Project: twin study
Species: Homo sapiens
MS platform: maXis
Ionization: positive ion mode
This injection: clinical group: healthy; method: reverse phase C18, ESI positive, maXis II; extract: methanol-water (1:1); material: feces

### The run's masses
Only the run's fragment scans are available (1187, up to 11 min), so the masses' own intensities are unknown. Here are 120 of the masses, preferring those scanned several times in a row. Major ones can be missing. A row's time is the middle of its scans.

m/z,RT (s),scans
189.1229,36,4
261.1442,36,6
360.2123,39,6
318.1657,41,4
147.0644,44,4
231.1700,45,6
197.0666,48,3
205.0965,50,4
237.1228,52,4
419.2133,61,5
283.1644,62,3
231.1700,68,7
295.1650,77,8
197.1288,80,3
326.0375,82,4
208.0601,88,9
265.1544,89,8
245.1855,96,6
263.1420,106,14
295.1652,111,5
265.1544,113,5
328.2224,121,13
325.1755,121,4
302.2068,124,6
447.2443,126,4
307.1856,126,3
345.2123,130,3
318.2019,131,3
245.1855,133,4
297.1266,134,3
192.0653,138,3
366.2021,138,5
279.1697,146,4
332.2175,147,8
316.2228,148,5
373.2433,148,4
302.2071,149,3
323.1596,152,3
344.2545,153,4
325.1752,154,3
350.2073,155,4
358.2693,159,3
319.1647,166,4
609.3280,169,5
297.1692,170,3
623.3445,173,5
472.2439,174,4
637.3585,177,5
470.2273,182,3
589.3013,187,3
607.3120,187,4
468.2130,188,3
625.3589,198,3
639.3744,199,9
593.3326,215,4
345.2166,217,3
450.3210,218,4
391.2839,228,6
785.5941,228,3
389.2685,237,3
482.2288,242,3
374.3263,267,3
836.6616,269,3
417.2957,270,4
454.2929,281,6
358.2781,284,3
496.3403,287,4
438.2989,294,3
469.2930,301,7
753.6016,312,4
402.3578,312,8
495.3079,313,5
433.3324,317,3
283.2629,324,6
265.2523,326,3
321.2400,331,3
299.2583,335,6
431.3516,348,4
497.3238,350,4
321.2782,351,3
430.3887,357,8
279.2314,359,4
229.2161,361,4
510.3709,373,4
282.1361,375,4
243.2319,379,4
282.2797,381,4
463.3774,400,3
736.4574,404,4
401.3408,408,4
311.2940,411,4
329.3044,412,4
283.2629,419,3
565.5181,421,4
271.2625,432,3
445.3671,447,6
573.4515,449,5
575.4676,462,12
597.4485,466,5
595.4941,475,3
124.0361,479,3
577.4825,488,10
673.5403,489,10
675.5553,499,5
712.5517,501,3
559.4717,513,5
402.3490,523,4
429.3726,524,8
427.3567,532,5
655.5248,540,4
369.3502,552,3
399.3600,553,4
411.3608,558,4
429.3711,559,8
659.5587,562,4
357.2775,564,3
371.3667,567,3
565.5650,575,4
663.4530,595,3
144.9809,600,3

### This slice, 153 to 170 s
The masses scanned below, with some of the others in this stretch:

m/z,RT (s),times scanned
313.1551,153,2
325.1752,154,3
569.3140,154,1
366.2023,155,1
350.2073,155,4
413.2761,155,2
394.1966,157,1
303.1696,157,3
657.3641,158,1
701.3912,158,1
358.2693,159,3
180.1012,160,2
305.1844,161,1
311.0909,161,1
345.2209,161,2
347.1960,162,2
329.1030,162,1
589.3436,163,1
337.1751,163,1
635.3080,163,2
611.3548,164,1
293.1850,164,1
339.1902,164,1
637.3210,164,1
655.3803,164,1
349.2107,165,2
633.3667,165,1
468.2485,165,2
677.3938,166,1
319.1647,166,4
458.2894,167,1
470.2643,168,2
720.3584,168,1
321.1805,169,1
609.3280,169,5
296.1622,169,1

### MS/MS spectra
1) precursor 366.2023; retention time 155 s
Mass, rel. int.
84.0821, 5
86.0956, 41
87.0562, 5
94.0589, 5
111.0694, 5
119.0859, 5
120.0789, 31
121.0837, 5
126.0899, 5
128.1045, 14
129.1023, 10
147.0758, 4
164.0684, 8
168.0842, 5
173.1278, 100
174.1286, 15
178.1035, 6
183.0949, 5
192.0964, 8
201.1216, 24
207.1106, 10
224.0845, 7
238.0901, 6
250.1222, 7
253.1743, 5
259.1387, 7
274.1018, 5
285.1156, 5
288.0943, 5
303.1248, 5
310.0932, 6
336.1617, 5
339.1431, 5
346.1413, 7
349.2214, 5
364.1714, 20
Likely formula C18H27N3O5 ([M+H]+, ion C18H28N3O5+).
Annotated peaks: 250.1222 C17H16NO+; 201.1216 C9H17N2O3+ (loss of C9H11NO2); 192.0964 C6H14N3O4+ (loss of C12H14O); 173.1278 C8H17N2O2+ (loss of C10H11NO3); 147.0758 C5H11N2O3+; 129.1023 C6H13N2O+; 126.0899 C7H12NO+; 119.0859 C9H11+; 86.0956 C5H12N+
Candidates for C18H27N3O5 [M+H]+, with the chance of each: Ser-Leu-Phe, CC(C)CC(NC(=O)C(N)CO)C(=O)NC(Cc1ccccc1)C(=O)O 0.20; Leu-Ser-Phe, CC(C)CC(N)C(=O)NC(CO)C(=O)NC(Cc1ccccc1)C(=O)O 0.15; Ser-Ile-Phe, CCC(C)C(NC(=O)C(N)CO)C(=O)NC(Cc1ccccc1)C(=O)O 0.07; Leu-Phe-Ser, CC(C)CC(N)C(=O)NC(Cc1ccccc1)C(=O)NC(CO)C(=O)O 0.04; Ser-Phe-Leu, CC(C)CC(NC(=O)C(Cc1ccccc1)NC(=O)C(N)CO)C(=O)O 0.03; none of these 0.51

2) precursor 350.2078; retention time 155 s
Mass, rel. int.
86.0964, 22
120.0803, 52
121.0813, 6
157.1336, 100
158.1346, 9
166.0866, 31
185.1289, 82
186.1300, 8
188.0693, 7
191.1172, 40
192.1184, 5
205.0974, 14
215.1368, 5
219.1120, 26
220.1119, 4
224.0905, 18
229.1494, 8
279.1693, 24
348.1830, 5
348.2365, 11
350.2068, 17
[M+H]+ of C18H27N3O4; a weak lead is Ala-Leu-Phe, CC(C)CC(NC(=O)C(C)N)C(=O)NC(Cc1ccccc1)C(=O)O or something close to it.
Annotated peaks: 350.2068 C18H28N3O4+ (precursor); 279.1693 C15H23N2O3+ (loss of C3H5NO); 224.0905 C11H14NO4+ (loss of C7H14N2); 220.1119 C16H14N+; 219.1120 C12H15N2O2+ (loss of C6H13NO2); 205.0974 C11H13N2O2+ (loss of C7H15NO2); 191.1172 C11H15N2O+ (loss of C7H13NO3); 188.0693 C11H10NO2+ (loss of C7H18N2O2); 185.1289 C9H17N2O2+ (loss of C9H11NO2); 166.0866 C9H12NO2+ (loss of C9H16N2O2); 157.1336 C8H17N2O+ (loss of C10H11NO3); 120.0803 C8H10N+; 86.0964 C5H12N+
Candidates for C18H27N3O4 [M+H]+, with the chance of each: Ala-Leu-Phe, CC(C)CC(NC(=O)C(C)N)C(=O)NC(Cc1ccccc1)C(=O)O 0.40; Ala-Ile-Phe, CCC(C)C(NC(=O)C(C)N)C(=O)NC(Cc1ccccc1)C(=O)O 0.04; Ala-Phe-Leu, CC(C)CC(NC(=O)C(Cc1ccccc1)NC(=O)C(C)N)C(=O)O 0.03; none of these 0.53

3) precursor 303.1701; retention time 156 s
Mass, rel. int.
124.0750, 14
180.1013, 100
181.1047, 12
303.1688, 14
Tentative composition C17H23N2O3+.
Annotated peaks: 303.1688 C17H23N2O3+ (precursor); 180.1013 C10H14NO2+ (loss of C7H9NO); 124.0750 C7H10NO+ (loss of C10H13NO2)

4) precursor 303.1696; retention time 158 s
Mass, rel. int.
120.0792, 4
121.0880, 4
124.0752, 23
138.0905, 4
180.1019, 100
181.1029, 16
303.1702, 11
Likely formula C17H22N2O3 ([M+H]+, ion C17H23N2O3+). This scan alone may not settle the call.
Annotated peaks: 303.1702 C17H23N2O3+ (precursor); 180.1019 C10H14NO2+ (loss of C7H9NO); 138.0905 C8H12NO+ (loss of C9H11NO2); 124.0752 C7H10NO+ (loss of C10H13NO2)

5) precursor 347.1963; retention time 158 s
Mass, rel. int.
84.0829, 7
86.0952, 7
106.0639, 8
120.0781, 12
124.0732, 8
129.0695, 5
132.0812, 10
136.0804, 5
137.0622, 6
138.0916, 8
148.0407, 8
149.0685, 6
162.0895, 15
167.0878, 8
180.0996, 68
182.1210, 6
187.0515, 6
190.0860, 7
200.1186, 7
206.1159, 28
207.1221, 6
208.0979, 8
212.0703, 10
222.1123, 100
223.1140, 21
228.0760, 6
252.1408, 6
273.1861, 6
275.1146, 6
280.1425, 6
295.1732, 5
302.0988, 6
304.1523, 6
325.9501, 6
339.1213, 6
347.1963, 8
Tentative composition C19H27N2O4+.
Annotated peaks: 347.1963 C19H27N2O4+ (precursor); 304.1523 C17H22NO4+ (loss of C2H5N); 222.1123 C12H16NO3+ (loss of C7H11NO); 206.1159 C12H16NO2+ (loss of C7H11NO2); 190.0860 C11H12NO2+ (loss of C8H15NO2); 138.0916 C8H12NO+; 132.0812 C9H10N+; 129.0695 C10H9+; 106.0639 C7H8N+; 86.0952 C5H12N+

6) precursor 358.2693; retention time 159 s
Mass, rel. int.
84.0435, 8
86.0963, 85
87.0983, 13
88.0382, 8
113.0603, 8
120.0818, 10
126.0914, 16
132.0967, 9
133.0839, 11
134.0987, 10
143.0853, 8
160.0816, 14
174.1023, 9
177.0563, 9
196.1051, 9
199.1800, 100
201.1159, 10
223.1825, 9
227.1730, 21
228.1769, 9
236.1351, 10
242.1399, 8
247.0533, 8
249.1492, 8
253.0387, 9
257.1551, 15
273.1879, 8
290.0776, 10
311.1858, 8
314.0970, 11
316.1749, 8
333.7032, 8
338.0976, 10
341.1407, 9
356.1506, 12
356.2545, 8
Tentative composition C18H36N3O4+.
Annotated peaks: 199.1800 C11H23N2O+ (loss of C7H13NO3); 174.1023 C10H12N3+; 143.0853 C11H11+; 126.0914 C7H12NO+; 113.0603 C6H9O2+; 88.0382 C3H6NO2+; 86.0963 C5H12N+; 84.0435 C4H6NO+
Candidates for C18H35N3O4 [M+H]+, with the chance of each: Ile-Ile-Ile, CCC(C)C(N)C(=O)NC(C(=O)NC(C(=O)O)C(C)CC)C(C)CC 0.15; Leu-leu-leu, CC(C)CC(N)C(=O)NC(CC(C)C)C(=O)NC(CC(C)C)C(=O)O 0.12; Leu-Ile-Ile, CCC(C)C(NC(=O)C(NC(=O)C(N)CC(C)C)C(C)CC)C(=O)O 0.06; Leu-Leu-Ile, CCC(C)C(NC(=O)C(CC(C)C)NC(=O)C(N)CC(C)C)C(=O)O 0.05; Ile-Ile-Leu, CCC(C)C(N)C(=O)NC(C(=O)NC(CC(C)C)C(=O)O)C(C)CC 0.05; none of these 0.57

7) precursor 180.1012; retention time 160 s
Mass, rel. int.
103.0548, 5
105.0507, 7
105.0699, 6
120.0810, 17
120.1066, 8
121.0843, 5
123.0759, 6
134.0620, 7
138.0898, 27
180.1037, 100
Losses from the precursor: C2H2O to 138.0898, C2H4O2 to 120.0810, C2H5NO2 to 105.0699. Small ions: 120.0810 C8H10N+, 105.0699 C8H9+, 103.0548 C8H7+. Possible markers: 120.0810 (phenylalanine immonium).

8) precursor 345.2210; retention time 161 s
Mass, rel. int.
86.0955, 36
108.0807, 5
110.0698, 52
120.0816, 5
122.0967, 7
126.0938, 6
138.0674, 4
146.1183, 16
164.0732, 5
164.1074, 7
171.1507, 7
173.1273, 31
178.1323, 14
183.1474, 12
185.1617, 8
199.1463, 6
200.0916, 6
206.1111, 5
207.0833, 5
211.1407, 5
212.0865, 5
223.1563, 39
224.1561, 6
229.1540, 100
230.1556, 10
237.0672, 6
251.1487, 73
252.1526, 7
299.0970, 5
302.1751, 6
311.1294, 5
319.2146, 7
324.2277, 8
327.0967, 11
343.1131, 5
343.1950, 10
Small ions: 122.0967 C8H12N+, 108.0807 C7H10N+, 86.0955 C5H12N+. Possible markers: 86.0955 (leucine or isoleucine immonium).

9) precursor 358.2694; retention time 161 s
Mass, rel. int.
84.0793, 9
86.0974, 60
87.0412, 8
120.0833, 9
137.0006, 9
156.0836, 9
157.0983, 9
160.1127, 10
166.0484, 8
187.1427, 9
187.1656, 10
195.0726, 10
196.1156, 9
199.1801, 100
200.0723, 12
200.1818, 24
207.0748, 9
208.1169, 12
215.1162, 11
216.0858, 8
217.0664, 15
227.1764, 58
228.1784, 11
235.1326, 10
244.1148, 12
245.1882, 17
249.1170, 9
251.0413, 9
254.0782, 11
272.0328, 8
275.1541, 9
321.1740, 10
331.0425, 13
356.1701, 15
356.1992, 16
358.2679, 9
Tentative composition C18H36N3O4+. This scan alone may not settle the call.

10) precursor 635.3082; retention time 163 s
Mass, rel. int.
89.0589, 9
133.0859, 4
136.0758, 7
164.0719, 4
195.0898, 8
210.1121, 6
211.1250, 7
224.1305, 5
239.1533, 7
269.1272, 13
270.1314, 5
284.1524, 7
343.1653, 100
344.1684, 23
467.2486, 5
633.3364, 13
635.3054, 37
Small ions: 136.0758 C8H10NO+, 89.0589 C4H9O2+.

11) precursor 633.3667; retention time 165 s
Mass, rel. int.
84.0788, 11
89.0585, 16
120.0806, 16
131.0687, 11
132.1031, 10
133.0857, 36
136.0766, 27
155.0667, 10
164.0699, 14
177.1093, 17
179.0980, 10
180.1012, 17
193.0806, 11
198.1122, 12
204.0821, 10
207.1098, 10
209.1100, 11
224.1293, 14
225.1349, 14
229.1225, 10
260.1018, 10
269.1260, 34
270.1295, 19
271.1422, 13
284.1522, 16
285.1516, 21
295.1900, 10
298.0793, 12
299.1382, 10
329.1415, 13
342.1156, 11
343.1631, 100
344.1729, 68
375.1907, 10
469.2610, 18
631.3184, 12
Small ions: 120.0806 C8H10N+, 89.0585 C4H9O2+. Possible markers: 120.0806 (phenylalanine immonium), 89.0585 (polyethylene glycol unit).

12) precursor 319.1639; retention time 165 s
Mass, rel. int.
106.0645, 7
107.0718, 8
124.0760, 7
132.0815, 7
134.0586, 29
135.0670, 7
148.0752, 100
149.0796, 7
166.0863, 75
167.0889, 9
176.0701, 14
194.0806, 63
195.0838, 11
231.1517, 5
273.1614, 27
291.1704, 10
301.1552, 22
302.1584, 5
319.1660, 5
Likely formula C17H22N2O4 ([M+H]+, ion C17H23N2O4+).
Annotated peaks: 319.1660 C17H23N2O4+ (precursor); 301.1552 C17H21N2O3+ (loss of H2O); 291.1704 C16H23N2O3+ (loss of CO); 194.0806 C10H12NO3+ (loss of C7H11NO); 176.0701 C10H10NO2+ (loss of C7H13NO2); 166.0863 C9H12NO2+ (loss of C8H11NO2); 148.0752 C9H10NO+ (loss of C8H13NO3); 134.0586 C8H8NO+ (loss of C9H15NO3); 124.0760 C7H10NO+ (loss of C10H13NO3); 106.0645 C7H8N+

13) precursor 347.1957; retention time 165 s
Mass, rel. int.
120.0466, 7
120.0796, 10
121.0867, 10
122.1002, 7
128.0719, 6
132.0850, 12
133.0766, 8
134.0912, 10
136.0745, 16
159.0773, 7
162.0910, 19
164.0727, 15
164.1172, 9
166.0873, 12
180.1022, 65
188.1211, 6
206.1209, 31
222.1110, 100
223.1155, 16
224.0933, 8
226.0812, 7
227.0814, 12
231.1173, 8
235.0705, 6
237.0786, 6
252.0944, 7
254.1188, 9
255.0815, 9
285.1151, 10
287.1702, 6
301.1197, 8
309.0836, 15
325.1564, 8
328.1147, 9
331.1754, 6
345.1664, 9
Likely formula C19H26N2O4 ([M+H]+, ion C19H27N2O4+).
Annotated peaks: 235.0705 C11H11N2O4+ (loss of C8H16); 231.1173 C18H15+; 222.1110 C12H16NO3+ (loss of C7H11NO); 180.1022 C10H14NO2+ (loss of C9H13NO2); 162.0910 C10H12NO+ (loss of C9H15NO3); 136.0745 C8H10NO+; 133.0766 C8H9N2+; 120.0796 C8H10N+

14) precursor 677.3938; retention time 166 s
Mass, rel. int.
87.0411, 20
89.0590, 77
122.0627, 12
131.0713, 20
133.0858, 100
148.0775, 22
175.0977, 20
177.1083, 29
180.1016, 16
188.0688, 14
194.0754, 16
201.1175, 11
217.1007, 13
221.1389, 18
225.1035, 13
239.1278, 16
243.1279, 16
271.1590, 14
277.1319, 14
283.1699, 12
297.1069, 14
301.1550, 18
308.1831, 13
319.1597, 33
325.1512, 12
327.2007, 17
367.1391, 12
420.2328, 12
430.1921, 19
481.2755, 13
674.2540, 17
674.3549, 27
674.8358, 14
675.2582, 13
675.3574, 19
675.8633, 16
Small ions: 133.0858 C6H13O3+, 89.0590 C4H9O2+. Possible markers: 133.0858 (polyethylene glycol unit), 89.0590 (polyethylene glycol unit).

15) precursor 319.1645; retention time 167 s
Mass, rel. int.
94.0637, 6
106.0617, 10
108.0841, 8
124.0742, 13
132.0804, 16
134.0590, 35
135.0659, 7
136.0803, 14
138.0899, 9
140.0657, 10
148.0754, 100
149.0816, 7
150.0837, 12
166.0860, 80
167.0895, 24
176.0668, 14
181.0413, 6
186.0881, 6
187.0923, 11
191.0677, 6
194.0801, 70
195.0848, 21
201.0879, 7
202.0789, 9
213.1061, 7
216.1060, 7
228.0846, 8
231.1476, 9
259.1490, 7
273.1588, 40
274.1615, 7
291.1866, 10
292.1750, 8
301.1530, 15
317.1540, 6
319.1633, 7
Likely formula C17H22N2O4 ([M+H]+, ion C17H23N2O4+).
Annotated peaks: 319.1633 C17H23N2O4+ (precursor); 301.1530 C17H21N2O3+ (loss of H2O); 273.1588 C16H21N2O2+ (loss of CH2O2); 231.1476 C14H19N2O+ (loss of C3H4O3); 194.0801 C10H12NO3+ (loss of C7H11NO); 166.0860 C9H12NO2+ (loss of C8H11NO2); 148.0754 C9H10NO+ (loss of C8H13NO3); 138.0899 C8H12NO+ (loss of C9H11NO3); 134.0590 C8H8NO+ (loss of C9H15NO3); 132.0804 C9H10N+ (loss of C8H13NO4)

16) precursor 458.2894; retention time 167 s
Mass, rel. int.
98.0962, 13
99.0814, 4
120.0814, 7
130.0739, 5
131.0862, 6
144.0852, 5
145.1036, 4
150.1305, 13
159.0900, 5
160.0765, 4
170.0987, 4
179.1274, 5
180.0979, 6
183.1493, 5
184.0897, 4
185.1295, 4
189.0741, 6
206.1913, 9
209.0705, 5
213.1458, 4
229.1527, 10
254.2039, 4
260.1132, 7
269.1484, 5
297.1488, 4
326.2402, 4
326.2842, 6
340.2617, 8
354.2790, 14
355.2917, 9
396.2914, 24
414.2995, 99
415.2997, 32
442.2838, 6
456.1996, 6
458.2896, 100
Tentative composition C27H40NO5+.
Annotated peaks: 458.2896 C27H40NO5+ (precursor); 414.2995 C26H40NO3+ (loss of CO2); 354.2790 C24H36NO+ (loss of C3H4O4); 340.2617 C23H34NO+ (loss of C4H6O4); 326.2842 C23H36N+ (loss of C4H4O5); 297.1488 C19H21O3+ (loss of C8H19NO2); 189.0741 C8H13O5+; 179.1274 C8H19O4+; 120.0814 C8H10N+; 98.0962 C6H12N+

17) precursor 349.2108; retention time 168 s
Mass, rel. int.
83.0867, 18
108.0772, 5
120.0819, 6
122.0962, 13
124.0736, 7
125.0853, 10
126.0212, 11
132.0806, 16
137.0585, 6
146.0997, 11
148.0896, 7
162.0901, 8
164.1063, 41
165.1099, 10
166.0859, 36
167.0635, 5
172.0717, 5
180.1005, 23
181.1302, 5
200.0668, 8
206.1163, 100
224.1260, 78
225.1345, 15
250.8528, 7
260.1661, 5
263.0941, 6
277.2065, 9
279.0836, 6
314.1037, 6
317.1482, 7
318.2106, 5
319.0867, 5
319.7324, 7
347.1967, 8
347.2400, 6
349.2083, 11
Tentative composition C19H29N2O4+. This scan alone may not settle the call.
Annotated peaks: 349.2083 C19H29N2O4+ (precursor); 225.1345 C12H19NO3+•; 224.1260 C12H18NO3+ (loss of C7H11NO); 206.1163 C12H16NO2+ (loss of C7H13NO2); 180.1005 C10H14NO2+ (loss of C9H15NO2); 166.0859 C9H12NO2+ (loss of C10H17NO2); 164.1063 C10H14NO+ (loss of C9H15NO3); 162.0901 C10H12NO+ (loss of C9H17NO3); 137.0585 C8H9O2+; 132.0806 C9H10N+; 122.0962 C8H12N+

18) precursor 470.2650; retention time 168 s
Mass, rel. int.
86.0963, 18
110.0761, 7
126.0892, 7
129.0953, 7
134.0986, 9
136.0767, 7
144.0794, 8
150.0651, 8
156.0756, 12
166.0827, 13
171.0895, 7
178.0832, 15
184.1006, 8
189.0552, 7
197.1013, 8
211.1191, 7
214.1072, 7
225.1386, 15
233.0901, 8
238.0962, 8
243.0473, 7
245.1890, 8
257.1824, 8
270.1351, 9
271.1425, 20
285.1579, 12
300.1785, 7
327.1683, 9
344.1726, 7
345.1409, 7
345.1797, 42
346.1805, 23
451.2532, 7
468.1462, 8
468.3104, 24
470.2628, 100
Small ions: 156.0756 C6H10N3O2+, 86.0963 C5H12N+. Possible markers: 86.0963 (leucine or isoleucine immonium).

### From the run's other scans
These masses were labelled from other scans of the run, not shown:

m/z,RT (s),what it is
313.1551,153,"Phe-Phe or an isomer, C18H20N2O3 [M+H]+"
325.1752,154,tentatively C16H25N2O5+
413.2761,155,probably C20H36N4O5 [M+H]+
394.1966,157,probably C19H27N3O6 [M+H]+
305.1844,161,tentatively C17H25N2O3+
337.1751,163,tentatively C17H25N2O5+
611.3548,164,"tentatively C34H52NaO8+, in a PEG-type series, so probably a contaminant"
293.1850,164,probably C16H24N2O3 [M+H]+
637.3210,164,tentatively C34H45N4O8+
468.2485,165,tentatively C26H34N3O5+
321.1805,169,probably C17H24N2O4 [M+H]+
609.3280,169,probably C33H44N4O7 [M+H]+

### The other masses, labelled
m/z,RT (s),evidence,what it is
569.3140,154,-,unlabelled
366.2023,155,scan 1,probably C18H27N3O5 [M+H]+
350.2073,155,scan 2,"tentatively Ala-Leu-Phe or an isomer, C18H27N3O4 [M+H]+"
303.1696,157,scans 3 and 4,probably C17H22N2O3 [M+H]+
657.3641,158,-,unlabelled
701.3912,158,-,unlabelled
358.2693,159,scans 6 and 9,tentatively C18H36N3O4+
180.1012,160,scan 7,unlabelled
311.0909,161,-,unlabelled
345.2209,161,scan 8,unlabelled
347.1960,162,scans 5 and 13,probably C19H26N2O4 [M+H]+
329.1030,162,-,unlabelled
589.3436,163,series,"probably a PEG-type polymer or detergent, in a series 44.026 Da apart in neutral mass"
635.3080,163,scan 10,unlabelled
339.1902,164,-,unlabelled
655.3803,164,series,"probably a PEG-type polymer or detergent, in a series 44.026 Da apart in neutral mass"
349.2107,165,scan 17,tentatively C19H29N2O4+
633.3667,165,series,"probably a PEG-type polymer or detergent, in a series 44.026 Da apart in neutral mass"
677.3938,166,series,"probably a PEG-type polymer or detergent, in a series 44.026 Da apart in neutral mass"
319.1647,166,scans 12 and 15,probably C17H22N2O4 [M+H]+
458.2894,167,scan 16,tentatively C27H40NO5+
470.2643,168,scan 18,unlabelled
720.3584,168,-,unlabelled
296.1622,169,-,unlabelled